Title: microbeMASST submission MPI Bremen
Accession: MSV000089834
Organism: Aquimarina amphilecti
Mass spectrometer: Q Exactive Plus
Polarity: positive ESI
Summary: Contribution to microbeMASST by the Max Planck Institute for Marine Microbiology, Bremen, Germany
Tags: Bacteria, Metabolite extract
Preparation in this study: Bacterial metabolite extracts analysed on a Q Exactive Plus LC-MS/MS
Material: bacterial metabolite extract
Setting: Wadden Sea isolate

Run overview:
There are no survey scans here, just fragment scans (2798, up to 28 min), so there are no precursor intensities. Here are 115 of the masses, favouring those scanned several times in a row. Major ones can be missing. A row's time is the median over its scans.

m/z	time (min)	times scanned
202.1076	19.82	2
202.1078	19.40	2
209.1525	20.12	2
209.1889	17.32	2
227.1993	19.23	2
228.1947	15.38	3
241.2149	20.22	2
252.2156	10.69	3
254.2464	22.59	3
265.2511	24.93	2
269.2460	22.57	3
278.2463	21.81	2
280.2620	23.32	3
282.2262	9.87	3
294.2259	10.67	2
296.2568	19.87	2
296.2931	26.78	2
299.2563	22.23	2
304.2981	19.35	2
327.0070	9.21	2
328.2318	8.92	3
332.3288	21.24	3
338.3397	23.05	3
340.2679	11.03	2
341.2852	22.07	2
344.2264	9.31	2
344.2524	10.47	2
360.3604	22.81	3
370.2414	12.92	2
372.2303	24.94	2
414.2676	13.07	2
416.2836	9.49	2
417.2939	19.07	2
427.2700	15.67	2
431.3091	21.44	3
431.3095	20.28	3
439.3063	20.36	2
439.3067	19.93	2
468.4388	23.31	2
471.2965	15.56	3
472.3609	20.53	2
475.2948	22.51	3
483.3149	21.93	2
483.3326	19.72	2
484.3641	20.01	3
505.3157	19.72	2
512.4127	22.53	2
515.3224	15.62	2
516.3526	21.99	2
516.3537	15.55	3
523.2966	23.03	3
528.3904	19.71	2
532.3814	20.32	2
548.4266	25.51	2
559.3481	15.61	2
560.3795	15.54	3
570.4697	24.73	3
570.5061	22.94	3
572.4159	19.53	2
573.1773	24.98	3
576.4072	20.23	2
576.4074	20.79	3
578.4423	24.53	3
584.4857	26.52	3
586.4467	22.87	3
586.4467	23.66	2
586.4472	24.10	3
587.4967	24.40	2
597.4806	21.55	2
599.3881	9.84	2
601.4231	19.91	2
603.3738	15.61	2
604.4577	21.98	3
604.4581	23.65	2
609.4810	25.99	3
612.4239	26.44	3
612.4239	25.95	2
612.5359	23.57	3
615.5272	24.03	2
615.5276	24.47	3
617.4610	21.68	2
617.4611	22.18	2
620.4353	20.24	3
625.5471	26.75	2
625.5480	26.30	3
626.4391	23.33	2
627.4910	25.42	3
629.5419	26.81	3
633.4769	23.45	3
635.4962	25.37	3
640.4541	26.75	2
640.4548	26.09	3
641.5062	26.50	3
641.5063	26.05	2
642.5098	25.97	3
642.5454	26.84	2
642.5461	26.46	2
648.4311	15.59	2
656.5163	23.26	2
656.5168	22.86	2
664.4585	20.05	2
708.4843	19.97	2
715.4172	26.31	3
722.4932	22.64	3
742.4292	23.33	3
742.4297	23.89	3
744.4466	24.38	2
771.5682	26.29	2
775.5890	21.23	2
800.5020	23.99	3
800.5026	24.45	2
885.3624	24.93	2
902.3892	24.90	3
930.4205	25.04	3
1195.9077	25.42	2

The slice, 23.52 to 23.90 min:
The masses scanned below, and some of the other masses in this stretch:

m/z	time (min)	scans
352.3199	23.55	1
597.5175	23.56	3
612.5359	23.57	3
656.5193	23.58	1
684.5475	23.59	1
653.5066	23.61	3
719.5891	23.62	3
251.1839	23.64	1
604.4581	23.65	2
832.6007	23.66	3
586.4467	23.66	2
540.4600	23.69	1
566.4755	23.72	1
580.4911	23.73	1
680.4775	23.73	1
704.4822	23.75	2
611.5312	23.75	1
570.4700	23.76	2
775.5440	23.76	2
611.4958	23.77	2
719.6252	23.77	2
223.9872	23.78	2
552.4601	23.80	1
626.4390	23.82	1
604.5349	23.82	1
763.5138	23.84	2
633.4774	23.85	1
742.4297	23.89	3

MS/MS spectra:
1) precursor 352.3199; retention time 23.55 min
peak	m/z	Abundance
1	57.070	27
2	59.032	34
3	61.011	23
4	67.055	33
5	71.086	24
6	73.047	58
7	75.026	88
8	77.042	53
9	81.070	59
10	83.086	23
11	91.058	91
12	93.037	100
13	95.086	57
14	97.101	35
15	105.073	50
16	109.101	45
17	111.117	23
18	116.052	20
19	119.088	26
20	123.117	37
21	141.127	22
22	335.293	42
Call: Likely formula C22H38O2 ([M+NH4]+, ion C22H42NO2+). Much of the strong signal is not assigned to this ion.

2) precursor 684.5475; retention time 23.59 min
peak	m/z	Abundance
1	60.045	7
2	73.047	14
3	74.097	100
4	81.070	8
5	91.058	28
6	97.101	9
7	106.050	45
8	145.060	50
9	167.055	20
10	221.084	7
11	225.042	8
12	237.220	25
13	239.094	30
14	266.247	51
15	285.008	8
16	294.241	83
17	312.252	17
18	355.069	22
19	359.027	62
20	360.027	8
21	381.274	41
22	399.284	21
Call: Tentatively CCCCCCCCC=CCCCCCCCC(=O)OC(CCCCCCC)CCCCCCC(=O)NCC(=O)NC(CO)C(=O)O or a related isomer (C38H70N2O7, [M+NH4]+). (p = 0.52) Class: Carboxylic acids and derivatives.

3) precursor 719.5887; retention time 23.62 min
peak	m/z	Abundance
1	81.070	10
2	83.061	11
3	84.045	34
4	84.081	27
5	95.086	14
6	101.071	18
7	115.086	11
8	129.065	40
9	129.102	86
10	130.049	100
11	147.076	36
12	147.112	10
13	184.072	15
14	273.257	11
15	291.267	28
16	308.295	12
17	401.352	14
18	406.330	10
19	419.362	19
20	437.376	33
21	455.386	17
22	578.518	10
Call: By mass alone: 147.076 C5H11N2O3+, 130.049 C5H8NO3+, 129.102 C6H13N2O+, 129.065 C5H9N2O2+, 84.045 C4H6NO+. Commonly read as 84.045 (glutamate or glutamine fragment), though other structures fit.

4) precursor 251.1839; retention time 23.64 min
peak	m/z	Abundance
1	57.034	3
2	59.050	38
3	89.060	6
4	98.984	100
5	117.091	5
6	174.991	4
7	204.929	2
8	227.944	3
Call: The ion is C12H27O5+. Much of the strong signal is not assigned to this ion.

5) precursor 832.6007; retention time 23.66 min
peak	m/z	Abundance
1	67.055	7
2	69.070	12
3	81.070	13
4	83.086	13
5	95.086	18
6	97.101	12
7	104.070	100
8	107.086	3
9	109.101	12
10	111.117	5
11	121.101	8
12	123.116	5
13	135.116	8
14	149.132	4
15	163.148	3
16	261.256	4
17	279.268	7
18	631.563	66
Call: By mass alone: 109.101 C8H13+, 104.070 C4H10NO2+, 95.086 C7H11+, 83.086 C6H11+, 81.070 C6H9+.

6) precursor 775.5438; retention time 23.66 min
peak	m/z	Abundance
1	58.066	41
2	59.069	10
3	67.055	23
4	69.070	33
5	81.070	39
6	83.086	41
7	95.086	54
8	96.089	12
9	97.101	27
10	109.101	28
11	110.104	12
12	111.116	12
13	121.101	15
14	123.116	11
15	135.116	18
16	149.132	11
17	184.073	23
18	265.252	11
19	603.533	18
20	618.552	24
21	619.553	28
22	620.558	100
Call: Best ion formula, uncertain: C42H80O10P+. (p = 0.78)

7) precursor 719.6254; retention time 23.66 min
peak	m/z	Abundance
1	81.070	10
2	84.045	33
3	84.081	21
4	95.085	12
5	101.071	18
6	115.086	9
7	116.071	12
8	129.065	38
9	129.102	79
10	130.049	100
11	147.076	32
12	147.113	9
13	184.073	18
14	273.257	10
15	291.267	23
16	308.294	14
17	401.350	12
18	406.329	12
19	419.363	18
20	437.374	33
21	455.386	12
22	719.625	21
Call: Likely formula C44H82N2O5 ([M+H]+, ion C44H83N2O5+). (p = 0.78).
Structure candidates for C44H82N2O5 [M+H]+, most likely first: CCCCCCCCC=CCCCCCCCC(=O)OC(CCCCCCCC=CCCCCCCCC)CC(=O)NC(CCCCN)C(=O)O (in silico) 8%; CCCCCCCCC=CCCCCCCCC(=O)OC(C=CCCCCCCCCC)CCCCCCCCC(=O)NC(CCCN)C(=O)O 5%; none of these 87%

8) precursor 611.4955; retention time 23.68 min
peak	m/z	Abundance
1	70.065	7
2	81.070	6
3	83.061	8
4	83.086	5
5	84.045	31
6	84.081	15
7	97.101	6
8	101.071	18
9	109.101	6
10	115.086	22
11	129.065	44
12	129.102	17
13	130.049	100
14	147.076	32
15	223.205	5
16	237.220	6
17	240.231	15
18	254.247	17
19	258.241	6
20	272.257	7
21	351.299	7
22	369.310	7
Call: Likely formula C35H66N2O6 ([M+H]+, ion C35H67N2O6+). (p = 0.81).
Structure candidates for C35H66N2O6 [M+H]+, most likely first: CC(C)CCCCCCCCCCCC(=O)OC(CCCCCCCCCC(C)C)CC(=O)NC(CCC(N)=O)C(=O)O (in silico) 8%; CCCCCCCCCCCCCC(=O)OC(CCCCCCCCCCCCC)CC(=O)NC(CCC(N)=O)C(=O)O (in silico) 3%; none of these 89%

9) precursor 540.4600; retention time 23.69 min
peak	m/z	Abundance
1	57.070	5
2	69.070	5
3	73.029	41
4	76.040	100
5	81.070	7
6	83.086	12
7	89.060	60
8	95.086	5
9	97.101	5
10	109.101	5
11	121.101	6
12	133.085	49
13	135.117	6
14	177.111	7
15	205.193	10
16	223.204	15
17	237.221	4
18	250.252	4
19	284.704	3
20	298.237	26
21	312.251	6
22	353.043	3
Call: Likely formula C32H61NO5 ([M+H]+, ion C32H62NO5+). This scan alone may not settle the call. (p = 0.77).
Structure candidates for C32H61NO5 [M+H]+, most likely first: CC(C)CCCCCCCCCCCC(=O)OC(CCCCCCCCCC(C)C)CC(=O)NCC(=O)O 26%; 2-(8-pentadecanoyloxypentadecanoylamino)acetic acid, CCCCCCCCCCCCCCC(=O)OC(CCCCCCC)CCCCCCC(=O)NCC(=O)O 5%; CC(C)CCCCCCCCCCC(=O)OC(CCCCCCCCCCC(C)C)CC(=O)NCC(=O)O 3%; none of these 66%

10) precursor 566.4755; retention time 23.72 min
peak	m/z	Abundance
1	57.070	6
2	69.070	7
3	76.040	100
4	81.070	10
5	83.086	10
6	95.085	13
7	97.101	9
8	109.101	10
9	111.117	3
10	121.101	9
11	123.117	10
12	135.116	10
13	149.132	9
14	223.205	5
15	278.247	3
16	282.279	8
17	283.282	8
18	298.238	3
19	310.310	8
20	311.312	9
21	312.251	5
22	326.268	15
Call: Likely formula C34H63NO5 ([M+H]+, ion C34H64NO5+). (p = 0.98). Class: Carboxylic acids and derivatives.
Structure candidates for C34H63NO5 [M+H]+, most likely first: CC(C)CCCCCCCC=CCCC(=O)OC(CCCCCCCCCCCC(C)C)CC(=O)NCC(=O)O 21%; CCCCCC=CCCCCCCCC(=O)OC(CCCCCCCC)CCCCCCCC(=O)NCC(=O)O 7%; 2-[8-[(Z)-hexadec-9-enoyl]oxyhexadecanoylamino]acetic acid, CCCCCCC=CCCCCCCCC(=O)OC(CCCCCCCC)CCCCCCC(=O)NCC(=O)O 3%; none of these 69%

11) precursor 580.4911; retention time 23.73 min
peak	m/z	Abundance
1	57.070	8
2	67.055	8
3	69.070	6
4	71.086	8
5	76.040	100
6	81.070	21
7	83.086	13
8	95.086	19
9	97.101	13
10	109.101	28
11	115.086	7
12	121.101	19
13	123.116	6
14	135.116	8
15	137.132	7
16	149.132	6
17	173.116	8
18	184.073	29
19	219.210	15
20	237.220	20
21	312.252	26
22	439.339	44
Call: Tentatively 2-[9-[(Z)-hexadec-9-enoyl]oxyheptadecanoylamino]acetic acid, CCCCCCC=CCCCCCCCC(=O)OC(CCCCCCCC)CCCCCCCC(=O)NCC(=O)O or a related isomer (C35H65NO5, [M+H]+). (p = 0.52).
Structure candidates for C35H65NO5 [M+H]+, most likely first: 2-[9-[(Z)-hexadec-9-enoyl]oxyheptadecanoylamino]acetic acid, CCCCCCC=CCCCCCCCC(=O)OC(CCCCCCCC)CCCCCCCC(=O)NCC(=O)O 12%; 2-[8-[(Z)-heptadec-9-enoyl]oxyhexadecanoylamino]acetic acid, CCCCCCCC=CCCCCCCCC(=O)OC(CCCCCCCC)CCCCCCC(=O)NCC(=O)O 7%; none of these 81%

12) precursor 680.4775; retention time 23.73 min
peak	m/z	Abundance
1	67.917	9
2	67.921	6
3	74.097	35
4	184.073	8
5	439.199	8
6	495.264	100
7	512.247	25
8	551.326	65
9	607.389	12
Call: Best ion formula, uncertain: C42H67NO4P+. Another ion of the same compound would help confirm this. (p = 0.78)

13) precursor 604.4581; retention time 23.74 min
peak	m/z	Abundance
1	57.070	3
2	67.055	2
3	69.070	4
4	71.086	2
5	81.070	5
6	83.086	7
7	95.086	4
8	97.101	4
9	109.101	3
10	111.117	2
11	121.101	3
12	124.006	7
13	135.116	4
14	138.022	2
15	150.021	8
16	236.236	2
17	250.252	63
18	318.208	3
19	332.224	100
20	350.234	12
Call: Likely formula C33H65NO6S ([M+H]+, ion C33H66NO6S+). (p = 0.88). Class: Fatty Acyls.
Structure candidates for C33H65NO6S [M+H]+, most likely first: CC(C)CCCCCCCCCC=CC(O)C(CS(=O)(=O)O)NC(=O)C(O)CCCCCCCCCCCC(C)C (in silico) 19%; CCCCCCCCCCCCC=CC(O)C(CS(=O)(=O)O)NC(=O)C(O)CCCCCCCCCCCCCC 7%; none of these 74%

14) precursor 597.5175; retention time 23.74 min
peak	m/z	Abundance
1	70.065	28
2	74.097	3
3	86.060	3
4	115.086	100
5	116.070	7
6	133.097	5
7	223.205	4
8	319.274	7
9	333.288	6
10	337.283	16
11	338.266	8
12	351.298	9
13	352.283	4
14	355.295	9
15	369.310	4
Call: Likely formula C35H68N2O5 ([M+H]+, ion C35H69N2O5+). (p = 1.00).
Structure candidates for C35H68N2O5 [M+H]+, most likely first: CCCCCCCCCCCCC(CC(=O)NC(CCCN)C(=O)O)OC(=O)CCCCCCCCCCCC(C)C (in silico) 10%; CC(C)CCCCCCCCCCCC(=O)OC(CCCCCCCCCC(C)C)CC(=O)NC(CCCN)C(=O)O (in silico) 5%; CCCCCCCCCCCCCCC(=O)OC(CCCCCCC)CCCCCCC(=O)NC(CCCN)C(=O)O 3%; 5-amino-2-(9-undecanoyloxynonadecanoylamino)pentanoic acid, CCCCCCCCCCC(=O)OC(CCCCCCCCCC)CCCCCCCC(=O)NC(CCCN)C(=O)O 3%; none of these 79%

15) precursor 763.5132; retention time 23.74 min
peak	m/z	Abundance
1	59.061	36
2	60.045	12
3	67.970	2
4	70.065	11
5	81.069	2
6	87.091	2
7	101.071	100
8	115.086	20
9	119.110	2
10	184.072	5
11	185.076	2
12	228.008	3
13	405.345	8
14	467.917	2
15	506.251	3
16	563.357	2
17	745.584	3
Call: By mass alone: 115.086 C5H11N2O+, 101.071 C4H9N2O+, 70.065 C4H8N+, 60.045 C2H6NO+, 59.061 C2H7N2+.

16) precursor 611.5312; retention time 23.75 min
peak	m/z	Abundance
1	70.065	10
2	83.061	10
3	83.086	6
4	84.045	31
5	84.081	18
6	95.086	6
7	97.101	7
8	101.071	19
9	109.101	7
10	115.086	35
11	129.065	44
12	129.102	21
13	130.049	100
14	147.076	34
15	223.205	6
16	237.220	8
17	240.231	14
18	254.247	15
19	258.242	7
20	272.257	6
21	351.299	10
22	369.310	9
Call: Likely (3-(tetradecanoyloxy)hexadecanoyl)lysine, CCCCCCCCCCCCCC(=O)OC(CCCCCCCCCCCCC)CC(=O)NC(CCCCN)C(=O)O or a close isomer (C36H70N2O5, [M+H]+). (p = 0.78)

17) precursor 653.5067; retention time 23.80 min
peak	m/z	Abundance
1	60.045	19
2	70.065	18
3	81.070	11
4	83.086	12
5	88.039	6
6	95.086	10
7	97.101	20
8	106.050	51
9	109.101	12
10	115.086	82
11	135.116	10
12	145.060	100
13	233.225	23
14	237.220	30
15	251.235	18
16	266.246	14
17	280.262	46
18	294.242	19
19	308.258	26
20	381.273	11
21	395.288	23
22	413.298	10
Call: Tentatively CCCCCC=CCCCCCCCC(=O)OC(CCCCCCCC)CCCCCCCC(=O)NCC(=O)NC(CO)C(=O)O or a related isomer (C37H68N2O7, [M+H]+). (p = 0.52)

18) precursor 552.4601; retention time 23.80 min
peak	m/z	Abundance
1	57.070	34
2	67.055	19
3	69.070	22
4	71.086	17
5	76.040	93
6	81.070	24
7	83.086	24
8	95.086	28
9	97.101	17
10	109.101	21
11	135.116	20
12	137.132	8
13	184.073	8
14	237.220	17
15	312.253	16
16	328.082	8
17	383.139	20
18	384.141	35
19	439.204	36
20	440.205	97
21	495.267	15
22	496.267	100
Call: The ion is C33H62NO5+. (p = 0.97)

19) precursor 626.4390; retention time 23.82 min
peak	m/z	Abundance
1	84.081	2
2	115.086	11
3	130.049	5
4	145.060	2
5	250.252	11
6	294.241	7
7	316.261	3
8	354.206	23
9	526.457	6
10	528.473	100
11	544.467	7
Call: Likely formula C33H65NO6S ([M+Na]+, ion C33H65NNaO6S+). (p = 0.88). Class: Fatty Acyls.
Structure candidates for C33H65NO6S [M+Na]+, most likely first: CC(C)CCCCCCCCCC=CC(O)C(CS(=O)(=O)O)NC(=O)C(O)CCCCCCCCCCCC(C)C (in silico) 18%; CCCCCCCCCCCCC=CC(O)C(CS(=O)(=O)O)NC(=O)C(O)CCCCCCCCCCCCCC 4%; none of these 78%

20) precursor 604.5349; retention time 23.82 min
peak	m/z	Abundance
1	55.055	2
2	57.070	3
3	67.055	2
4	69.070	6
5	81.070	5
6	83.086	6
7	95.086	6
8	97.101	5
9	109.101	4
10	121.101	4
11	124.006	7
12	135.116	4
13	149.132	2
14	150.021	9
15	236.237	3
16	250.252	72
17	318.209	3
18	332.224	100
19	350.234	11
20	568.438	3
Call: By mass alone: 97.101 C7H13+, 95.086 C7H11+, 83.086 C6H11+, 81.070 C6H9+, 69.070 C5H9+.

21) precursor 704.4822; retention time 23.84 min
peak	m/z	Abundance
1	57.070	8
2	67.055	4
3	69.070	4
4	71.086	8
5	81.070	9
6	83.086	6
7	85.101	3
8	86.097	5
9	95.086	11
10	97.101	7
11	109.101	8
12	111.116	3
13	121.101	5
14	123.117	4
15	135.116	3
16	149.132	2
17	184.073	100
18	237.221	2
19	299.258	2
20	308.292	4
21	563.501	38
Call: A weak lead: PS 31:0, C37H72NO10P, [M+H-H2O]+. (p = 0.69)

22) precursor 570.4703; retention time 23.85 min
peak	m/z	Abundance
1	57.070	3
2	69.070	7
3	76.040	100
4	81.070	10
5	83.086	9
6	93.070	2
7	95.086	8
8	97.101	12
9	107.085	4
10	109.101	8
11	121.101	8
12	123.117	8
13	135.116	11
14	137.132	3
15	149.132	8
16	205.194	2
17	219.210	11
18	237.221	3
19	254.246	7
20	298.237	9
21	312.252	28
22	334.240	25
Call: Likely formula C33H63NO6 ([M+H]+, ion C33H64NO6+). (p = 0.79)

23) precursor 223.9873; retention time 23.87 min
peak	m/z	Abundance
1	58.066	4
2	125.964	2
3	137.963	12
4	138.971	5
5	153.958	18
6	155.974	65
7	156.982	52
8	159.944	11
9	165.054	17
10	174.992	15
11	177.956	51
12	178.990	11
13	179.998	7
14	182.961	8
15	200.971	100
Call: Likely inorganic or metal-containing ion. (p = 0.80)

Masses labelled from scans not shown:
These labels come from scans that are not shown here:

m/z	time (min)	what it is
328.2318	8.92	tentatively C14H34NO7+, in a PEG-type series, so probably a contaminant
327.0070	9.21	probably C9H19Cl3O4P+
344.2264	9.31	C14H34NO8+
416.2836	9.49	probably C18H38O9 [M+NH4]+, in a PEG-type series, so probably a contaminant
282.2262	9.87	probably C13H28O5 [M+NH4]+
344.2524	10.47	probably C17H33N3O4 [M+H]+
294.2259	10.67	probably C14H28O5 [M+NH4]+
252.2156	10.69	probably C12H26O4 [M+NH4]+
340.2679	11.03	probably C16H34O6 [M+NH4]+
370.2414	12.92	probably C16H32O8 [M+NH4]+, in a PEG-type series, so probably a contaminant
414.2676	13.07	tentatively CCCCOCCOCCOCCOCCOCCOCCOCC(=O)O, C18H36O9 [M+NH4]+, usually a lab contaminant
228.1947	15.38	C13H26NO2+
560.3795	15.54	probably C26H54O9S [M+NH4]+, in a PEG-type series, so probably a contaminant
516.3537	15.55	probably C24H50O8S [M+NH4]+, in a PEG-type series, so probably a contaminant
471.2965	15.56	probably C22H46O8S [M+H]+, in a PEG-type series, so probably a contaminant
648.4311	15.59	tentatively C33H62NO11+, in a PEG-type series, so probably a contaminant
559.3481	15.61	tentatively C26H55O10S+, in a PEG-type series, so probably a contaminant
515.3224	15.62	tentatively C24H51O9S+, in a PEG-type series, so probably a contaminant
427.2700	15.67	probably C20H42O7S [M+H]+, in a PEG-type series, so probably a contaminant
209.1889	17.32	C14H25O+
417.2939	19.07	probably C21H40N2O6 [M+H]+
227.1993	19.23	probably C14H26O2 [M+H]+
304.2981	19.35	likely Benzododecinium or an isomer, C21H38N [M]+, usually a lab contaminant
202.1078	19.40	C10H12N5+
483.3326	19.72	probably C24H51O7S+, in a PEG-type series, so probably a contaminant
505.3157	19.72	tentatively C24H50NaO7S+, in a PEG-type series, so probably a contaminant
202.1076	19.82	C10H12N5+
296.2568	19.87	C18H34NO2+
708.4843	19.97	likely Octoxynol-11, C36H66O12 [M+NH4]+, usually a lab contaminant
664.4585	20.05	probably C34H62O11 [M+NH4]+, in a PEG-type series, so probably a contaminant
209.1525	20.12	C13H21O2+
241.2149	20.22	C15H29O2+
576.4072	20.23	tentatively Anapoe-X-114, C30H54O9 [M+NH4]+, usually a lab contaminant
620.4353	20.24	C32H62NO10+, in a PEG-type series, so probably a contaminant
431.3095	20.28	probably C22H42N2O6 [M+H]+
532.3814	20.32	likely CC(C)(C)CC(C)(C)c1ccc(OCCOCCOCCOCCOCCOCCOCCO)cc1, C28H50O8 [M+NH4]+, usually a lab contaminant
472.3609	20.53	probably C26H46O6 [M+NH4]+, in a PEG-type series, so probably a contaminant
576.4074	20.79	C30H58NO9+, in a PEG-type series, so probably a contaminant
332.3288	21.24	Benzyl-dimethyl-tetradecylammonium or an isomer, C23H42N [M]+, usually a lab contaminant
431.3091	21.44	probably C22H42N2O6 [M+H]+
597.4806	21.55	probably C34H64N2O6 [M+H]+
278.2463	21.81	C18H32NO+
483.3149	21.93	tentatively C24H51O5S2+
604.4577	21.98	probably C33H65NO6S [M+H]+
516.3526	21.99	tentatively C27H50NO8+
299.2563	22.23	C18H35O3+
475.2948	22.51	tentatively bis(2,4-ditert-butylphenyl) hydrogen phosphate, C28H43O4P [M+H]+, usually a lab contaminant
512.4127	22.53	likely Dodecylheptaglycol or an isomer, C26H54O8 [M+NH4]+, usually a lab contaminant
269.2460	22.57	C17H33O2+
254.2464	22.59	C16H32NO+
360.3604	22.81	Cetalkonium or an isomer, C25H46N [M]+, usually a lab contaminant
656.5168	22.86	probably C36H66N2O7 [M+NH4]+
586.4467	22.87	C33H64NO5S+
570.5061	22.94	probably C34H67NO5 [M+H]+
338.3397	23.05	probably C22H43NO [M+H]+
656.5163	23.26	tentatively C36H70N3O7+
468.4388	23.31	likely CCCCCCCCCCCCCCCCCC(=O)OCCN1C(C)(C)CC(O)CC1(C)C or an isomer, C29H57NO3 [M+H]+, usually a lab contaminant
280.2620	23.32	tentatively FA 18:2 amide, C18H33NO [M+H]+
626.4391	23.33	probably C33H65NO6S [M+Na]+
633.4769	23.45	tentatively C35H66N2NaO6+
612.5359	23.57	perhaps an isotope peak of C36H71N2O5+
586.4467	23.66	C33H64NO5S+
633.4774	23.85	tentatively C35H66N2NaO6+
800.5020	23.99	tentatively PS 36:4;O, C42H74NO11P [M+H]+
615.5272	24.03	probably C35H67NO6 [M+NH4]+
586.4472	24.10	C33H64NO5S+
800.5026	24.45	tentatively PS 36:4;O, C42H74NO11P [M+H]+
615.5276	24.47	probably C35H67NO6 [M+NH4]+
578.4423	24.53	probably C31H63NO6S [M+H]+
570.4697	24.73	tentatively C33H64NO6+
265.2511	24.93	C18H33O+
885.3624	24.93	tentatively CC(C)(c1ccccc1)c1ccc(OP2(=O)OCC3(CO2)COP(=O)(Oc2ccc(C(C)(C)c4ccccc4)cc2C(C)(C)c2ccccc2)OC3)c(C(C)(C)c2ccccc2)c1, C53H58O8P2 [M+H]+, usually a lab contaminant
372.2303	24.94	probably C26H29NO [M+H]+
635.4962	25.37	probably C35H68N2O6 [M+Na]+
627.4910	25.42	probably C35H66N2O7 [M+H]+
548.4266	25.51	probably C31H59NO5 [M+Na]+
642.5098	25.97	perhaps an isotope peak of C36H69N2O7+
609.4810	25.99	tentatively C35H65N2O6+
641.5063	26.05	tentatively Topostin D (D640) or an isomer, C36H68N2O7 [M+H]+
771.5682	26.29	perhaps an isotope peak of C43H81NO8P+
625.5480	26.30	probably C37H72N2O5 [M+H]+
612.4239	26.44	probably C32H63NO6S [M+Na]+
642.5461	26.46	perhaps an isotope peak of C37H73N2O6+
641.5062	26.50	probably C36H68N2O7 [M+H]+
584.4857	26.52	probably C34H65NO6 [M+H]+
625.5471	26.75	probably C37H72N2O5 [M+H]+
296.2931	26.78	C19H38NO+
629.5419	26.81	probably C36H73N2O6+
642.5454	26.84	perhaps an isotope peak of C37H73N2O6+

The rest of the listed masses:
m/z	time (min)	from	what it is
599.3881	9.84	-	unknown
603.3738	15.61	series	probably an ethoxylated polymer, in a series 44.026 Da apart in neutral mass
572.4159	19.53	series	probably an ethoxylated polymer, in a series 44.026 Da apart in neutral mass
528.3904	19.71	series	probably an ethoxylated polymer, in a series 44.026 Da apart in neutral mass
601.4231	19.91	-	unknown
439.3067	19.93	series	probably an ethoxylated polymer, in a series 44.026 Da apart in neutral mass
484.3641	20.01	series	probably an ethoxylated polymer, in a series 44.026 Da apart in neutral mass
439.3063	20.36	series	probably an ethoxylated polymer, in a series 44.026 Da apart in neutral mass
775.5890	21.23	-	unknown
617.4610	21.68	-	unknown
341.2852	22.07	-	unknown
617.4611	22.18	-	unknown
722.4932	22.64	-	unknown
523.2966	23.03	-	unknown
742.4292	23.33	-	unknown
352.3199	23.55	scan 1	probably C22H38O2 [M+NH4]+ (the spectrum may be mixed)
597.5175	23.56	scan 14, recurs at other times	probably C35H68N2O5 [M+H]+ (perhaps background, or a peak's tail)
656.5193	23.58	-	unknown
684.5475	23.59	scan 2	tentatively CCCCCCCCC=CCCCCCCCC(=O)OC(CCCCCCC)CCCCCCC(=O)NCC(=O)NC(CO)C(=O)O or an isomer, C38H70N2O7 [M+NH4]+
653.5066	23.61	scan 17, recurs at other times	tentatively CCCCCC=CCCCCCCCC(=O)OC(CCCCCCCC)CCCCCCCC(=O)NCC(=O)NC(CO)C(=O)O or an isomer, C37H68N2O7 [M+H]+ (perhaps background, or a peak's tail)
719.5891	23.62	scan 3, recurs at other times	unknown (perhaps background, or a peak's tail)
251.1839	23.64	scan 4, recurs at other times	probably C12H27O5+ (the spectrum may be mixed) (perhaps background, or a peak's tail)
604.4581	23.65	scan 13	probably C33H65NO6S [M+H]+
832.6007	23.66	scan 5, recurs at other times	unknown (perhaps background, or a peak's tail)
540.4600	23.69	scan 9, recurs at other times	probably C32H61NO5 [M+H]+ (perhaps background, or a peak's tail)
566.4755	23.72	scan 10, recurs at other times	probably C34H63NO5 [M+H]+ (perhaps background, or a peak's tail)
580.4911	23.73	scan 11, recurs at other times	tentatively 2-[9-[(Z)-hexadec-9-enoyl]oxyheptadecanoylamino]acetic acid or an isomer, C35H65NO5 [M+H]+ (perhaps background, or a peak's tail)
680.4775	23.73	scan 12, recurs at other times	tentatively C42H67NO4P+ (perhaps background, or a peak's tail)
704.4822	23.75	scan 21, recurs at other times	tentatively PS 31:0, C37H72NO10P [M+H-H2O]+ (perhaps background, or a peak's tail)
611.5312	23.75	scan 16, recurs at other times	likely (3-(tetradecanoyloxy)hexadecanoyl)lysine or an isomer, C36H70N2O5 [M+H]+ (perhaps background, or a peak's tail)
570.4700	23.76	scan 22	probably C33H63NO6 [M+H]+
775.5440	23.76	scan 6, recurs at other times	tentatively C42H80O10P+ (perhaps background, or a peak's tail)
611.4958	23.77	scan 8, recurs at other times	probably C35H66N2O6 [M+H]+ (perhaps background, or a peak's tail)
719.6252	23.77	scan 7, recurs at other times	probably C44H82N2O5 [M+H]+ (perhaps background, or a peak's tail)
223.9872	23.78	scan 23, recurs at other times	probably an inorganic or metal-containing ion (perhaps background, or a peak's tail)
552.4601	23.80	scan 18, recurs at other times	C33H62NO5+ (perhaps background, or a peak's tail)
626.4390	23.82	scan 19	probably C33H65NO6S [M+Na]+
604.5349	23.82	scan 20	unknown
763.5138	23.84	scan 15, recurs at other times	unknown (perhaps background, or a peak's tail)
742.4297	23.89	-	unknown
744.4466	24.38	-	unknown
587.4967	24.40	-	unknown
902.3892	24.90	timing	probably [M+NH4]+ of the molecule that gives 885.3624 (C53H58O8P2), usually a lab contaminant
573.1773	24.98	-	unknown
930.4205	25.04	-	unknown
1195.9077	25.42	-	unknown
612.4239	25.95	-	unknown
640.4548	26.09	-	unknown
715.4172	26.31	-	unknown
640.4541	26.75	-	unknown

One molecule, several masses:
- At 24.93 min, 2 masses probably come from one molecule, tentatively CC(C)(c1ccccc1)c1ccc(OP2(=O)OCC3(CO2)COP(=O)(Oc2ccc(C(C)(C)c4ccccc4)cc2C(C)(C)c2ccccc2)OC3)c(C(C)(C)c2ccccc2)c1 (C53H58O8P2), usually a lab contaminant: 885.3624 [M+H]+ and 902.3892 [M+NH4]+.